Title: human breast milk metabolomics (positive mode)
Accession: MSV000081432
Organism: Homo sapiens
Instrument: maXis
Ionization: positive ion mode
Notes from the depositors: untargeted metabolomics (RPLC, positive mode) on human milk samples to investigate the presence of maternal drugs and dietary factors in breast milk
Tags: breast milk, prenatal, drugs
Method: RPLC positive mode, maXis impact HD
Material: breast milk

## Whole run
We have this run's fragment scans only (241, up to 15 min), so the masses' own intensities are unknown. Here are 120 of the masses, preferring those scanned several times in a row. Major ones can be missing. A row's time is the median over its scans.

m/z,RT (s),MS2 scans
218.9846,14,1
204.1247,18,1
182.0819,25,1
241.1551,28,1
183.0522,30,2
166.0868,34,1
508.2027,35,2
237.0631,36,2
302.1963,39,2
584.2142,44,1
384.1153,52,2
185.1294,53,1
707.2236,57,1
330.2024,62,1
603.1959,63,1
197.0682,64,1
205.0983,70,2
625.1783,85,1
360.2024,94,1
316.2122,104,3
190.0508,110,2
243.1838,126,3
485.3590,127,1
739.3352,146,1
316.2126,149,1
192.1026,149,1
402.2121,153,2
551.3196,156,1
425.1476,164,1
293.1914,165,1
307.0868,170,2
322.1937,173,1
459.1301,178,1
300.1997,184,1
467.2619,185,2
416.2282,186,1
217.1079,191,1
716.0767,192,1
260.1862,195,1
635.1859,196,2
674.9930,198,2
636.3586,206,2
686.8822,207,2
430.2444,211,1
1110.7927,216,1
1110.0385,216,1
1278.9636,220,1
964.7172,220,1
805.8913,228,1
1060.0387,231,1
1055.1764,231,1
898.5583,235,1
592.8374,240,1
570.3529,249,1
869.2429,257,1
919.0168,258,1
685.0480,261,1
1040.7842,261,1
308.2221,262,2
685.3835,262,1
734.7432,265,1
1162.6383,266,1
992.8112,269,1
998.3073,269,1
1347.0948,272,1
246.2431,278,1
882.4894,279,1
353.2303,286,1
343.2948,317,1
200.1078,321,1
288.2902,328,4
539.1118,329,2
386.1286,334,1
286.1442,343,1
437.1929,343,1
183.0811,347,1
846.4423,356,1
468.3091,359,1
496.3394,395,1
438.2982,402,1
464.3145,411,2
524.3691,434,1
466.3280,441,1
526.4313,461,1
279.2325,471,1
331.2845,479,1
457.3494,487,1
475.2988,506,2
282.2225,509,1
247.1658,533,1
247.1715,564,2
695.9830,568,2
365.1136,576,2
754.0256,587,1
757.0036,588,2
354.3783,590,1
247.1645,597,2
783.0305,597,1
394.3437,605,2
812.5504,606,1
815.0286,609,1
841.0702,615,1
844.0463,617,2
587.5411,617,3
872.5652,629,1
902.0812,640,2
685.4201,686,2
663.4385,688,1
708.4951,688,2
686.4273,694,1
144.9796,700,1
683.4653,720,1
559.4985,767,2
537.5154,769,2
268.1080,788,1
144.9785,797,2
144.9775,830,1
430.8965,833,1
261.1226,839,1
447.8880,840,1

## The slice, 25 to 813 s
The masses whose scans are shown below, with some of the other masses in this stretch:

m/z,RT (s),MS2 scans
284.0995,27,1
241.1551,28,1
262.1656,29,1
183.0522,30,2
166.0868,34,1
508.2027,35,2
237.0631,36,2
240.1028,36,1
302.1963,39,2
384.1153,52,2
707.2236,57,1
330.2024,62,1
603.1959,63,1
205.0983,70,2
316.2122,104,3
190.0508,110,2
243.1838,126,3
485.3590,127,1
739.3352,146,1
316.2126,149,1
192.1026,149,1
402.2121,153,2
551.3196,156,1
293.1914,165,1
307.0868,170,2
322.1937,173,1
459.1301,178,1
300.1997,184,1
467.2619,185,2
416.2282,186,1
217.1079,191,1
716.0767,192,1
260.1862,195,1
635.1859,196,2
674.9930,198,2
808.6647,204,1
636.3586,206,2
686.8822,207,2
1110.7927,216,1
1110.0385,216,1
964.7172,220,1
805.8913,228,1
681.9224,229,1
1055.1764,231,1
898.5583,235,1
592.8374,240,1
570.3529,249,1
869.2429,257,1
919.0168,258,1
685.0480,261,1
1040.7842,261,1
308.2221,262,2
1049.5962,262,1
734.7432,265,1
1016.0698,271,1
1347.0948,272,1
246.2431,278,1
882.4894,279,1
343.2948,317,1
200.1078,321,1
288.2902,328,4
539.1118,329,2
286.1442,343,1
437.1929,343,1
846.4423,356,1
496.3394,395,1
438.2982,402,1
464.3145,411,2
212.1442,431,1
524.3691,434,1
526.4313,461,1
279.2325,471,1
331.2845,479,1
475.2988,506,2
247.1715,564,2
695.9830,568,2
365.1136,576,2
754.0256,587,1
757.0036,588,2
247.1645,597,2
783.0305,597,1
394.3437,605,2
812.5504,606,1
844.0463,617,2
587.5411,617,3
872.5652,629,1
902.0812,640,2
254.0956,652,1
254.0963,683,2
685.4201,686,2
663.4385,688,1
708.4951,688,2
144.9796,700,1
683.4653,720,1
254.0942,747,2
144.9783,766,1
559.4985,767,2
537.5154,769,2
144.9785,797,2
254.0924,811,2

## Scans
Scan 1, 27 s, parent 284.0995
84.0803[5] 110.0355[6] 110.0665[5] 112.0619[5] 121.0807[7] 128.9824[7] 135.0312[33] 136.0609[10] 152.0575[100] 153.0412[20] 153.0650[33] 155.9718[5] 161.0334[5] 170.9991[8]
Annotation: [M+H]+ of C10H13N5O5; a weak lead is Guanosine, Nc1nc2c(ncn2C2OC(CO)C(O)C2O)c(=O)[nH]1 or something close to it.
Chance of each structure for C10H13N5O5 [M+H]+: 0.20 Guanosine, Nc1nc2c(ncn2C2OC(CO)C(O)C2O)c(=O)[nH]1; 0.05 Crotonoside, Nc1nc(O)nc2c1ncn2C1OC(CO)C(O)C1O; 0.75 not listed
Peak assignments: m/z 84.0803 C5H10N+; m/z 110.0355 C4H4N3O+; m/z 128.9824 C4HO5+; m/z 135.0312 C5H3N4O+; m/z 152.0575 C5H6N5O+; m/z 153.0412 C5H5N4O2+

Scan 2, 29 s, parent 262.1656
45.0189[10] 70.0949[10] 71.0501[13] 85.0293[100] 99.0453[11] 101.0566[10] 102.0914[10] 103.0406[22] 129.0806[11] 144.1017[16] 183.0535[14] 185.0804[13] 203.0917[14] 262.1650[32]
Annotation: CAR 5:0;O, C12H23NO5, [M+H]+; acylcarnitine by its class-specific fragments.
Peak assignments: m/z 71.0501 C4H7O+; m/z 85.0293 C4H5O2+; m/z 99.0453 C5H7O2+; m/z 102.0914 C5H12NO+; m/z 103.0406 C4H7O3+; m/z 144.1017 C7H14NO2+; m/z 185.0804 C9H13O4+; m/z 203.0917 C9H15O5+ (loss of C3H9N); m/z 262.1650 C12H24NO5+ (precursor)

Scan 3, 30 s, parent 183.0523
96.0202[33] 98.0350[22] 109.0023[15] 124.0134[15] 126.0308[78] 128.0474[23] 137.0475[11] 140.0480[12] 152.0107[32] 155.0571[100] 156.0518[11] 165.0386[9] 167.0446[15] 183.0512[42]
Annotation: Composition C6H7N4O3+; not identified further. Likely class: Imidazopyrimidines.
Peak assignments: m/z 96.0202 C3H2N3O+ (loss of C3H5NO2); m/z 98.0350 C3H4N3O+ (loss of C3H3NO2); m/z 109.0023 C4HN2O2+ (loss of C2H6N2O); m/z 124.0134 C4H2N3O2+ (loss of C2H5NO); m/z 126.0308 C4H4N3O2+ (loss of C2H3NO); m/z 137.0475 C5H5N4O+ (loss of CH2O2); m/z 155.0571 C5H7N4O2+ (loss of CO); m/z 183.0512 C6H7N4O3+ (precursor)

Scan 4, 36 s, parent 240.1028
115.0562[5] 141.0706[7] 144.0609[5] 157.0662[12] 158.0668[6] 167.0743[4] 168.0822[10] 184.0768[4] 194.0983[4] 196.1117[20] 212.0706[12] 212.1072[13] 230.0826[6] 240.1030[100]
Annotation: Ion C15H14NO2+, likely [M+H]+ of C15H13NO2; structure open.
Peak assignments: m/z 141.0706 C11H9+ (loss of C4H5NO2); m/z 157.0662 C11H9O+ (loss of C4H5NO); m/z 168.0822 C12H10N+ (loss of C3H4O2); m/z 184.0768 C12H10NO+ (loss of C3H4O); m/z 194.0983 C14H12N+ (loss of CH2O2); m/z 196.1117 C14H14N+ (loss of CO2); m/z 212.0706 C13H10NO2+ (loss of C2H4); m/z 212.1072 C14H14NO+ (loss of CO); m/z 240.1030 C15H14NO2+ (precursor)

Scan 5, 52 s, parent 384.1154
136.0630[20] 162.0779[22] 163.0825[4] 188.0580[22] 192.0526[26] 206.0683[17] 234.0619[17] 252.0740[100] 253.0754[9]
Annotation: [M+H]+, C14H17N5O8, OC(=O)C(CC(=O)O)Nc1ncnc2c1ncn2C1OC(CO)C(O)C1O, S-N6-succinyladenosine [level 2] Stereochemistry is not determined. Compound class: Nucleosides, nucleotides, and analogues > Purine nucleosides.
Peak assignments: m/z 136.0630 C5H6N5+ protonated adenine; m/z 188.0580 C8H6N5O+; m/z 252.0740 C9H10N5O4+ from *n1cnc2c(NC(CC(=O)O)C(=O)O)ncnc21

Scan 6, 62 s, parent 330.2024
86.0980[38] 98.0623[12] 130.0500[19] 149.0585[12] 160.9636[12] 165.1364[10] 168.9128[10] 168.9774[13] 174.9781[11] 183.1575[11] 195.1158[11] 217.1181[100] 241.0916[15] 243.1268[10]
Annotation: Best ion formula, uncertain: C15H28N3O5+.
Chance of each structure for C15H27N3O5 [M+H]+: 0.14 Leu-Pro-Thr, CC(C)CC(N)C(=O)N1CCCC1C(=O)NC(C(=O)O)C(C)O; 0.08 Ile-Pro-Thr, CCC(C)C(N)C(=O)N1CCCC1C(=O)NC(C(=O)O)C(C)O; 0.08 Ile-Thr-Pro, CCC(C)C(N)C(=O)NC(C(=O)N1CCCC1C(=O)O)C(C)O; 0.70 not listed
Peak assignments: m/z 86.0980 C5H12N+; m/z 130.0500 C5H8NO3+; m/z 217.1181 C9H17N2O4+

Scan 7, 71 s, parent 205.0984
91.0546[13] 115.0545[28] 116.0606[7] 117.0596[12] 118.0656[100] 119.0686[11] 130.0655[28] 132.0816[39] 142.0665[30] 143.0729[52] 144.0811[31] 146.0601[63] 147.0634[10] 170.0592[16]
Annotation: Putatively Tryptophan (C11H12N2O2, [M+H]+): NC(Cc1c[nH]c2ccccc12)C(=O)O No standard was run, so an isomer is possible. Compound class: Indoles and derivatives.
Peak assignments: m/z 91.0546 C7H7+; m/z 115.0545 C9H7+ (loss of C2H6N2O2); m/z 118.0656 C8H8N+ from *c1c[nH]c2ccccc12; m/z 130.0655 C9H8N+ indolylmethyl (quinolinium); m/z 132.0816 C9H10N+ from *Cc1c[nH]c2ccccc12; m/z 142.0665 C10H8N+ (loss of CH5NO2); m/z 144.0811 C10H10N+ (loss of CH3NO2); m/z 146.0601 C9H8NO+ (loss of C2H5NO); m/z 170.0592 C11H8NO+ (loss of H2O + NH3)

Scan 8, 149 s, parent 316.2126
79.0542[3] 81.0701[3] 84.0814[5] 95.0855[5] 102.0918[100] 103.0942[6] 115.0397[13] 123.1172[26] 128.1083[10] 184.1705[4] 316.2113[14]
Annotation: Ion C16H30NO5+, likely [M+H]+ of C16H29NO5; structure open. Likely class: Fatty Acyls.
Chance of each structure for C16H29NO5 [M+H]+: 0.11 COC(=O)CCC(=O)OCCN1C(C)(C)CC(O)CC1(C)C; 0.03 CC1(C)CC(OC(=O)CCCC(=O)O)CC(C)(C)N1CCO (in silico); 0.03 COC(=O)CCC(=O)OC1CC(C)(C)N(CCO)C(C)(C)C1 (in silico); 0.83 not listed
Peak assignments: m/z 84.0814 C5H10N+; m/z 95.0855 C7H11+; m/z 102.0918 C5H12NO+; m/z 115.0397 C5H7O3+; m/z 123.1172 C9H15+; m/z 128.1083 C7H14NO+; m/z 184.1705 C11H22NO+; m/z 316.2113 C16H30NO5+ (precursor)

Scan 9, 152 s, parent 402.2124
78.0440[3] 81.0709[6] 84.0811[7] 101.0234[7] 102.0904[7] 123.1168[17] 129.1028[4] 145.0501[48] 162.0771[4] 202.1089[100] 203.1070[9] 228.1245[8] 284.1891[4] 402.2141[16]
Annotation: Ion C19H32NO8+, likely [M+H]+ of C19H31NO8; structure open. Likely class: Carboxylic acids and derivatives.
Chance of each structure for C19H31NO8 [M+H]+: 0.22 CC1(C)CC(OC(=O)CCC(=O)O)CC(C)(C)N1CCOC(=O)CCC(=O)O (in silico); 0.78 not listed
Peak assignments: m/z 81.0709 C6H9+; m/z 84.0811 C5H10N+; m/z 101.0234 C4H5O3+; m/z 102.0904 C5H12NO+; m/z 123.1168 C9H15+; m/z 145.0501 C6H9O4+; m/z 202.1089 C9H16NO4+; m/z 203.1070 C13H15O2+; m/z 228.1245 C11H18NO4+; m/z 402.2141 C19H32NO8+ (precursor)

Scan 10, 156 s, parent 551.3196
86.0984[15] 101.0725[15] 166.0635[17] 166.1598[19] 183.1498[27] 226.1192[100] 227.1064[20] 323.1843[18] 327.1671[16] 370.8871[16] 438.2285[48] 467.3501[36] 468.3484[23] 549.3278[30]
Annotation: Ion C26H43N6O7+, likely [M+H]+ of C26H42N6O7; structure open. Likely class: Polypeptides. This scan alone may not settle the call.
Chance of each structure for C26H42N6O7 [M+H]+: 0.07 CCC(C)C(N)C(=O)N1CCCC1C(=O)N1CCCC1C(=O)NC(CCC(N)=O)C(=O)N1CCCC1C(=O)O (in silico); 0.03 CC(C)CC(N)C(=O)N1CCCC1C(=O)N1CCCC1C(=O)NC(CCC(N)=O)C(=O)N1CCCC1C(=O)O (in silico); 0.90 not listed
Peak assignments: m/z 101.0725 C4H9N2O+; m/z 166.1598 C11H20N+; m/z 183.1498 C10H19N2O+; m/z 226.1192 C10H16N3O3+; m/z 327.1671 C14H23N4O5+

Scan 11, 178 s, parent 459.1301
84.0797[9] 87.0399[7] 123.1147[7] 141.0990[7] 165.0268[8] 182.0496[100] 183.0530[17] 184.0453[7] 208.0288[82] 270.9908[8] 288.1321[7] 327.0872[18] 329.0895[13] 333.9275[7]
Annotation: Tentatively CSc1nc(NC(=O)NC(C(=O)O)C(C)O)c2ncn(C3OC(CO)C(O)C3O)c2n1 (C16H22N6O8S, [M+H]+). Likely class: Purine nucleosides.
Chance of each structure for C16H22N6O8S [M+H]+: 0.50 CSc1nc(NC(=O)NC(C(=O)O)C(C)O)c2ncn(C3OC(CO)C(O)C3O)c2n1; 0.03 CC(O)C(NC(=O)NC1(C)N=CC2=NC(=S)N(C3OC(CO)C(O)C3O)C2=N1)C(=O)O; 0.47 not listed
Peak assignments: m/z 84.0797 C5H10N+; m/z 327.0872 C11H15N6O4S+

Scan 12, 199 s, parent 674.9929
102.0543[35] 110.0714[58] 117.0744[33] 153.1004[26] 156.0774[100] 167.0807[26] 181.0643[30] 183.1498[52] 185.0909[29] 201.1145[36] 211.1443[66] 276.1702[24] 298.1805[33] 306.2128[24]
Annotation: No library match. No formula scored well. Low-mass fragments fit 102.0543 C4H8NO2+.

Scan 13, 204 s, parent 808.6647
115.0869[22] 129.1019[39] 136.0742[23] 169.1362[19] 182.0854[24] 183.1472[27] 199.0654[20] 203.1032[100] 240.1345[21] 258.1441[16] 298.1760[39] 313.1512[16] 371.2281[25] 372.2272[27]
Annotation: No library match. No formula scored well. Low-mass fragments fit 115.0869 C5H11N2O+.

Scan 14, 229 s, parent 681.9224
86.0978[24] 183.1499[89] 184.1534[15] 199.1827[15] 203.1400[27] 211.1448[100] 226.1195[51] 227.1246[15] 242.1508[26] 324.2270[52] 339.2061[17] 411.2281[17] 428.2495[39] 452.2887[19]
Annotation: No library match. No formula scored well. Low-mass fragments fit 86.0978 C5H12N+. Often a marker: 86.0978 (leucine or isoleucine immonium); isomers are possible.

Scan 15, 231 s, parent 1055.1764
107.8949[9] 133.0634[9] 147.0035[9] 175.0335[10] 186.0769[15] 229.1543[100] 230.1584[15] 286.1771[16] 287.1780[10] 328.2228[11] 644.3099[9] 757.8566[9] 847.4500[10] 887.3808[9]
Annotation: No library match. No formula scored well.

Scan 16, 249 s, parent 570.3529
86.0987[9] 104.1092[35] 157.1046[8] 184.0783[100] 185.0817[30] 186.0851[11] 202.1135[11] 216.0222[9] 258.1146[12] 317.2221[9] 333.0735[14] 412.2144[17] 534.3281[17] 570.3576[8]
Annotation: Best ion formula, uncertain: C30H53NO7P+. This scan alone may not settle the call. Some main peaks are unassigned, so the spectrum may be mixed.

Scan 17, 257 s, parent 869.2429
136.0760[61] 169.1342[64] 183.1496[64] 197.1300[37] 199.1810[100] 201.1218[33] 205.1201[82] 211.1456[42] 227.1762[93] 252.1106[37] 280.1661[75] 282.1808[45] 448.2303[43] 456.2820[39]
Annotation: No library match. No formula scored well.

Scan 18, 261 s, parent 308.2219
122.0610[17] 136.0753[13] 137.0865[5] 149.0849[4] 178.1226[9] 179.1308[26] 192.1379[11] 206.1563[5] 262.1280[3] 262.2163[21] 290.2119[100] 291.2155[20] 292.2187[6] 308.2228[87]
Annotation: Ion C18H30NO3+, likely [M+H]+ of C18H29NO3; structure open.
Peak assignments: m/z 122.0610 C7H8NO+; m/z 136.0753 C8H10NO+; m/z 178.1226 C11H16NO+; m/z 192.1379 C12H18NO+; m/z 206.1563 C13H20NO+; m/z 262.2163 C17H28NO+ (loss of CH2O2); m/z 290.2119 C18H28NO2+ (loss of H2O); m/z 308.2228 C18H30NO3+ (precursor)

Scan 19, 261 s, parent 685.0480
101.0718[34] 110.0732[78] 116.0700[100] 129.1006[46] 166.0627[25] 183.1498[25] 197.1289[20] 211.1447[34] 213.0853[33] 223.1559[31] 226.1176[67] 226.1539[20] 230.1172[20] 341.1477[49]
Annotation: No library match. No formula scored well. Low-mass fragments fit 116.0700 C5H10NO2+, 101.0718 C4H9N2O+.

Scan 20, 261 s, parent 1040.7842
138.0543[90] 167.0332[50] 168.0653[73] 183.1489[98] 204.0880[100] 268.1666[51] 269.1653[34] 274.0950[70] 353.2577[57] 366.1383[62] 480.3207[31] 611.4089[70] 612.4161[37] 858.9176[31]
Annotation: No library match. No formula scored well.

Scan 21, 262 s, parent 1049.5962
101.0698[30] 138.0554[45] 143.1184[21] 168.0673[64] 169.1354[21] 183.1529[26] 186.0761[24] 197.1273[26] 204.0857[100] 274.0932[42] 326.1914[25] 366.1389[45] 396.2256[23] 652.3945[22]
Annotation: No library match. No formula scored well. Low-mass fragments fit 169.1354 C9H17N2O+, 101.0698 C4H9N2O+.

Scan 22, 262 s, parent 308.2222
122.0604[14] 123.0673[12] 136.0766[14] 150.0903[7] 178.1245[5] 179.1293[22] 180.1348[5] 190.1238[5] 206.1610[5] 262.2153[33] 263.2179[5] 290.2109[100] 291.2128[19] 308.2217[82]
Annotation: Ion C18H30NO3+, likely [M+H]+ of C18H29NO3; structure open. Likely class: Pyridines and derivatives.
Chance of each structure for C18H29NO3 [M+H]+: 0.07 1-hydroxy-12-(5-hydroxy-6-methylpyridin-2-yl)dodecan-6-one, Cc1nc(CCCCCCC(=O)CCCCCO)ccc1O; 0.06 CCCCCc1nc(CCCCCCCC(=O)O)ccc1O (in silico); 0.87 not listed
Peak assignments: m/z 122.0604 C7H8NO+; m/z 136.0766 C8H10NO+; m/z 150.0903 C9H12NO+; m/z 178.1245 C11H16NO+; m/z 190.1238 C12H16NO+; m/z 262.2153 C17H28NO+ (loss of CH2O2); m/z 290.2109 C18H28NO2+ (loss of H2O); m/z 308.2217 C18H30NO3+ (precursor)

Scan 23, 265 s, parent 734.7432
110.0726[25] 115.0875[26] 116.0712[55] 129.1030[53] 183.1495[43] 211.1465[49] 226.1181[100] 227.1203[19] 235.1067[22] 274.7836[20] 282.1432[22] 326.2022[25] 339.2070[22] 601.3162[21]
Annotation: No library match. No formula scored well. Low-mass fragments fit 116.0712 C5H10NO2+, 115.0875 C5H11N2O+.

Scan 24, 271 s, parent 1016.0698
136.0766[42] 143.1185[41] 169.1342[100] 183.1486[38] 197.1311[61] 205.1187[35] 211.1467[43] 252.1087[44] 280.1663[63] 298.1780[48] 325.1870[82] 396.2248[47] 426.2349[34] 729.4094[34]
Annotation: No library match. No formula scored well.

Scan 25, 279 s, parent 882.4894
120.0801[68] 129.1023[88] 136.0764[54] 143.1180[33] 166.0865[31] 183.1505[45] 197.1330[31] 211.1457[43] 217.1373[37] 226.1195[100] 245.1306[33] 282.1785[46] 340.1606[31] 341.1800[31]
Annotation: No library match. No formula scored well.

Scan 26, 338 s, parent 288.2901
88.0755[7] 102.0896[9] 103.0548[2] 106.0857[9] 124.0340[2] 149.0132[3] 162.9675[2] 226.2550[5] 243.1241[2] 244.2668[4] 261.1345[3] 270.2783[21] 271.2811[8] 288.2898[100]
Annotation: Composition C17H38NO2+; not identified further.
Chance of each structure for C17H34O2 [M+NH4]+: 0.28 Methyl hexadecanoate, CCCCCCCCCCCCCCCC(=O)OC; 0.12 FA 17:0, CCCCCCCCCCCCCCCCC(=O)O; 0.60 not listed
Peak assignments: m/z 88.0755 C4H10NO+; m/z 106.0857 C4H12NO2+; m/z 226.2550 C15H32N+ (loss of C2H6O2); m/z 270.2783 C17H36NO+ (loss of H2O)

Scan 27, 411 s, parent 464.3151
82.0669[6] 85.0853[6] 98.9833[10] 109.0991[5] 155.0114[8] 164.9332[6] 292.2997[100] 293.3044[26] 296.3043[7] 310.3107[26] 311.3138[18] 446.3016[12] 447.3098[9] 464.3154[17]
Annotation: Ion C23H47NO6P+, likely [M+H]+ of C23H46NO6P; structure open. Likely class: Glycerophospholipids.
Chance of each structure for C23H46NO6P [M+H]+: 0.14 CCCCCC=CCC=CCCCCCCCCNCCOP(=O)(O)OCC(O)CO (in silico); 0.86 not listed
Peak assignments: m/z 82.0669 C5H8N+; m/z 98.9833 H4O4P+; m/z 155.0114 C3H8O5P+; m/z 292.2997 C20H38N+; m/z 310.3107 C20H40NO+; m/z 446.3016 C23H45NO5P+ (loss of H2O); m/z 464.3154 C23H47NO6P+ (precursor)

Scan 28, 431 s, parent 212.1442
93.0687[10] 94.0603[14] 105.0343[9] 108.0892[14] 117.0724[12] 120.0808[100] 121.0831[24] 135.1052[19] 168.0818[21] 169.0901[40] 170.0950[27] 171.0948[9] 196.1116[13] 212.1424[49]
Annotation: Ion C15H18N+, likely [M+H]+ of C15H17N; structure open.
Peak assignments: m/z 93.0687 C7H9+; m/z 120.0808 C8H10N+ (loss of C7H8); m/z 168.0818 C12H10N+ (loss of C3H8); m/z 170.0950 C12H12N+ (loss of C3H6); m/z 196.1116 C14H14N+ (loss of CH4); m/z 212.1424 C15H18N+ (precursor)

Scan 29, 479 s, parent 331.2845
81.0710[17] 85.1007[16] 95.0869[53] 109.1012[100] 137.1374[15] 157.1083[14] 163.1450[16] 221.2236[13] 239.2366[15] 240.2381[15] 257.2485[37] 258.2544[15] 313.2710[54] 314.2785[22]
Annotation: Composition C19H39O4+; not identified further.
Peak assignments: m/z 81.0710 C6H9+; m/z 85.1007 C6H13+; m/z 95.0869 C7H11+; m/z 109.1012 C8H13+; m/z 239.2366 C16H31O+ (loss of C3H8O3); m/z 257.2485 C16H33O2+ (loss of C3H6O2)

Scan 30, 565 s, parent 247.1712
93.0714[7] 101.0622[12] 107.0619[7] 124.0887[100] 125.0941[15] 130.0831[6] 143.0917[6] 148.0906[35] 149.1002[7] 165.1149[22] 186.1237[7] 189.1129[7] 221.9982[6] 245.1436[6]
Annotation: Best ion formula, uncertain: C16H23O2+. This scan alone may not settle the call.
Peak assignments: m/z 93.0714 C7H9+

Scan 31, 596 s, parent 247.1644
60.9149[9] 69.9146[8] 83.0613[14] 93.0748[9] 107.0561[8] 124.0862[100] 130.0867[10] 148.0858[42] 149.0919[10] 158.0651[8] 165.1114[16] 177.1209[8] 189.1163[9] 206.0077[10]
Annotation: Best ion formula, uncertain: C12H19N6+. This scan alone may not settle the call.
Peak assignments: m/z 83.0613 C4H7N2+; m/z 124.0862 C6H10N3+; m/z 148.0858 C8H10N3+ (loss of C4H9N3)

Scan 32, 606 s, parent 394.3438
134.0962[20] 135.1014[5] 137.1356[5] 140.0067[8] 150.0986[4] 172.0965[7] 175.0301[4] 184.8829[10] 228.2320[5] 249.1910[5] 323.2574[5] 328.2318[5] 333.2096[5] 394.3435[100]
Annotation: Best ion formula, uncertain: C28H44N+. This scan alone may not settle the call.

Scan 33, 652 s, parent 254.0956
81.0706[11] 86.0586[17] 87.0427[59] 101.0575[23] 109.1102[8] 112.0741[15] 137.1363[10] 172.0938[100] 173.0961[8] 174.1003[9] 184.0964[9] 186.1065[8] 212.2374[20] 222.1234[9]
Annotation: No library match. Tentative formulas, best first: C11H16N3O2S+ 0.21. Low-mass fragments fit 87.0427 C4H7O2+, 86.0586 C4H8NO+, 81.0706 C6H9+.

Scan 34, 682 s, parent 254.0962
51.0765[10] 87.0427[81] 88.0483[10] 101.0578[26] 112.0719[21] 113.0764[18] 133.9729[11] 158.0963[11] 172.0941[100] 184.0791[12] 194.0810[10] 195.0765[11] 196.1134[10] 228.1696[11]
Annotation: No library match. No formula scored well. Neutral losses: C2H8NO4P to 113.0764. Low-mass fragments fit 87.0427 C4H7O2+.

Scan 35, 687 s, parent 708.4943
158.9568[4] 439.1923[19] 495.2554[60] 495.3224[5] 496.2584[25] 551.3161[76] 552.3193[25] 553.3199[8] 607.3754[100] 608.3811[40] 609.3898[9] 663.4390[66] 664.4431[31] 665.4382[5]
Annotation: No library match. Tentative formulas, best first: C40H71NO7P+ 0.13. Neutral losses: C2H7N to 663.4390.

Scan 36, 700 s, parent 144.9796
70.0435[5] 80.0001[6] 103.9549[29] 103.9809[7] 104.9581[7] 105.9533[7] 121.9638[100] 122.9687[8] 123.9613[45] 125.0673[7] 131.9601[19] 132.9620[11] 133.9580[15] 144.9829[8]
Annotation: Likely inorganic or metal-containing ion.

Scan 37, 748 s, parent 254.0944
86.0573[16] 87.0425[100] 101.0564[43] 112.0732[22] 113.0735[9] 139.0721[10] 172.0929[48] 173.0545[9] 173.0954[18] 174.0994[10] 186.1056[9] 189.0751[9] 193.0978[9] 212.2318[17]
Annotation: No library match. No formula scored well.

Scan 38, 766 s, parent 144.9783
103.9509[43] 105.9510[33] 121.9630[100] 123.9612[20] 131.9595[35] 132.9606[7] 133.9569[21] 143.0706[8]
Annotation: Likely inorganic or metal-containing ion.

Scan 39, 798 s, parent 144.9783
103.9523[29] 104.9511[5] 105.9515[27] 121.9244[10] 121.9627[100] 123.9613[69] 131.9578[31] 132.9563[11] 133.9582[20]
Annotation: Likely inorganic or metal-containing ion.

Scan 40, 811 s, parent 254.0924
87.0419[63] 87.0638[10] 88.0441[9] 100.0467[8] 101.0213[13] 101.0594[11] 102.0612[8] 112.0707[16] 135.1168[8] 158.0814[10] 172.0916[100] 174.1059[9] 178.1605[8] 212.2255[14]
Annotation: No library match. No formula scored well.

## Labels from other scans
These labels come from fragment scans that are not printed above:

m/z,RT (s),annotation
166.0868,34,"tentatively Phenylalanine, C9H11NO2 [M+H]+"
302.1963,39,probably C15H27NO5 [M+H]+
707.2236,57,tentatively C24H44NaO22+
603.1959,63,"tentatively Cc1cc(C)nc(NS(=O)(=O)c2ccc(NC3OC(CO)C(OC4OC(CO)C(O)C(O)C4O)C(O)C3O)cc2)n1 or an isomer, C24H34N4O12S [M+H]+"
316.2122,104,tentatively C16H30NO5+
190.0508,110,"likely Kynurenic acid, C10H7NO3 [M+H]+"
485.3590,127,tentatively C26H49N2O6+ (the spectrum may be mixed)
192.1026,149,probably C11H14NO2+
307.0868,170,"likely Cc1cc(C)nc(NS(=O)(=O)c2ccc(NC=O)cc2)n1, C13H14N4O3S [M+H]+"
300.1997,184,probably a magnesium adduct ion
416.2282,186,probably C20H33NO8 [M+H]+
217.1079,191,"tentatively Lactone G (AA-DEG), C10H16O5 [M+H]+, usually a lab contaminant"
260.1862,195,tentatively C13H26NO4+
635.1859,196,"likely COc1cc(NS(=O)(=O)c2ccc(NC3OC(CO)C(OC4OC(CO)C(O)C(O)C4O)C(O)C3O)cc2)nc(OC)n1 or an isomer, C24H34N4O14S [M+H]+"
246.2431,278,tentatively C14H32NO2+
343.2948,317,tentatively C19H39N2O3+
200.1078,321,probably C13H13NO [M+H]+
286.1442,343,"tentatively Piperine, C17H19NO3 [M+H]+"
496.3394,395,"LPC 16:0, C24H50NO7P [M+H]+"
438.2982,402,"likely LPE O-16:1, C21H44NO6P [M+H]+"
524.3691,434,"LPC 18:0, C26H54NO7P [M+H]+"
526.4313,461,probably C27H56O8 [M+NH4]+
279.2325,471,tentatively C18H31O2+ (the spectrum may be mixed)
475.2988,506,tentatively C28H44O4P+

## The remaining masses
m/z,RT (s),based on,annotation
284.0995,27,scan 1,"tentatively Guanosine or an isomer, C10H13N5O5 [M+H]+"
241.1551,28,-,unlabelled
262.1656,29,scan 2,"CAR 5:0;O, C12H23NO5 [M+H]+"
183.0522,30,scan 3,C6H7N4O3+
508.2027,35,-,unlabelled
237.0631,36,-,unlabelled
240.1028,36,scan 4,probably C15H13NO2 [M+H]+
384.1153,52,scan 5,"putatively S-N6-succinyladenosine, C14H17N5O8 [M+H]+"
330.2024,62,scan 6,tentatively C15H28N3O5+
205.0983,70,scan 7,"putatively Tryptophan, C11H12N2O2 [M+H]+"
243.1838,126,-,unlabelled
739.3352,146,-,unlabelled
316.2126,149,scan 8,probably C16H29NO5 [M+H]+
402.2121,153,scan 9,probably C19H31NO8 [M+H]+
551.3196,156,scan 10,probably C26H42N6O7 [M+H]+
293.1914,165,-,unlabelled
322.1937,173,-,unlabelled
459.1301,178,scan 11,"tentatively CSc1nc(NC(=O)NC(C(=O)O)C(C)O)c2ncn(C3OC(CO)C(O)C3O)c2n1, C16H22N6O8S [M+H]+"
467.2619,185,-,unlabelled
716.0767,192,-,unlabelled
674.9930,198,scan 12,unlabelled
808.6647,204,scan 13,unlabelled
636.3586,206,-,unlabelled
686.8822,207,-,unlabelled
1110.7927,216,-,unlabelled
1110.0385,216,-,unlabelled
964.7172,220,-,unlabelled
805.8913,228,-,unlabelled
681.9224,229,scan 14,unlabelled
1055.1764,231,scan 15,unlabelled
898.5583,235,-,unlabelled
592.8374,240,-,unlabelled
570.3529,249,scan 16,tentatively C30H53NO7P+ (the spectrum may be mixed)
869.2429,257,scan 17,unlabelled
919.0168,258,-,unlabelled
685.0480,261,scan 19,unlabelled
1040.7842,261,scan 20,unlabelled
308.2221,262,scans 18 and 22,probably C18H29NO3 [M+H]+
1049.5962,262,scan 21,unlabelled
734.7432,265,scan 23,unlabelled
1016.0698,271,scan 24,unlabelled
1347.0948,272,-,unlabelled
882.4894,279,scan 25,unlabelled
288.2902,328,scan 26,C17H38NO2+
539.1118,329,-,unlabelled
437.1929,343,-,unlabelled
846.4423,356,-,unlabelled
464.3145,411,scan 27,probably C23H46NO6P [M+H]+
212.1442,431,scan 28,probably C15H17N [M+H]+
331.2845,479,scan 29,C19H39O4+
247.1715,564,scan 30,tentatively C16H23O2+
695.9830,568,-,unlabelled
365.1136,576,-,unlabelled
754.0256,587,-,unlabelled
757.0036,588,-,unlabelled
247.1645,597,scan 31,tentatively C12H19N6+
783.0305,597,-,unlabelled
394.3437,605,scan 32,tentatively C28H44N+
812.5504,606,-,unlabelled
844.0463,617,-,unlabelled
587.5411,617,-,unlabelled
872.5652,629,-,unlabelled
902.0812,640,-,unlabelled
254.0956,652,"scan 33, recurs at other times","unlabelled (perhaps background, or a peak's tail)"
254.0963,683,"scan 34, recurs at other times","unlabelled (perhaps background, or a peak's tail)"
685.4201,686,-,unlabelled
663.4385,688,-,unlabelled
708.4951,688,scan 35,unlabelled
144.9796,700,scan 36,probably an inorganic or metal-containing ion
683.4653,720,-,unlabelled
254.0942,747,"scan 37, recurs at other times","unlabelled (perhaps background, or a peak's tail)"
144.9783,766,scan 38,probably an inorganic or metal-containing ion
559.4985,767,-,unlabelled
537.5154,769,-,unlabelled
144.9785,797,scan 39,probably an inorganic or metal-containing ion
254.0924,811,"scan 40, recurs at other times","unlabelled (perhaps background, or a peak's tail)"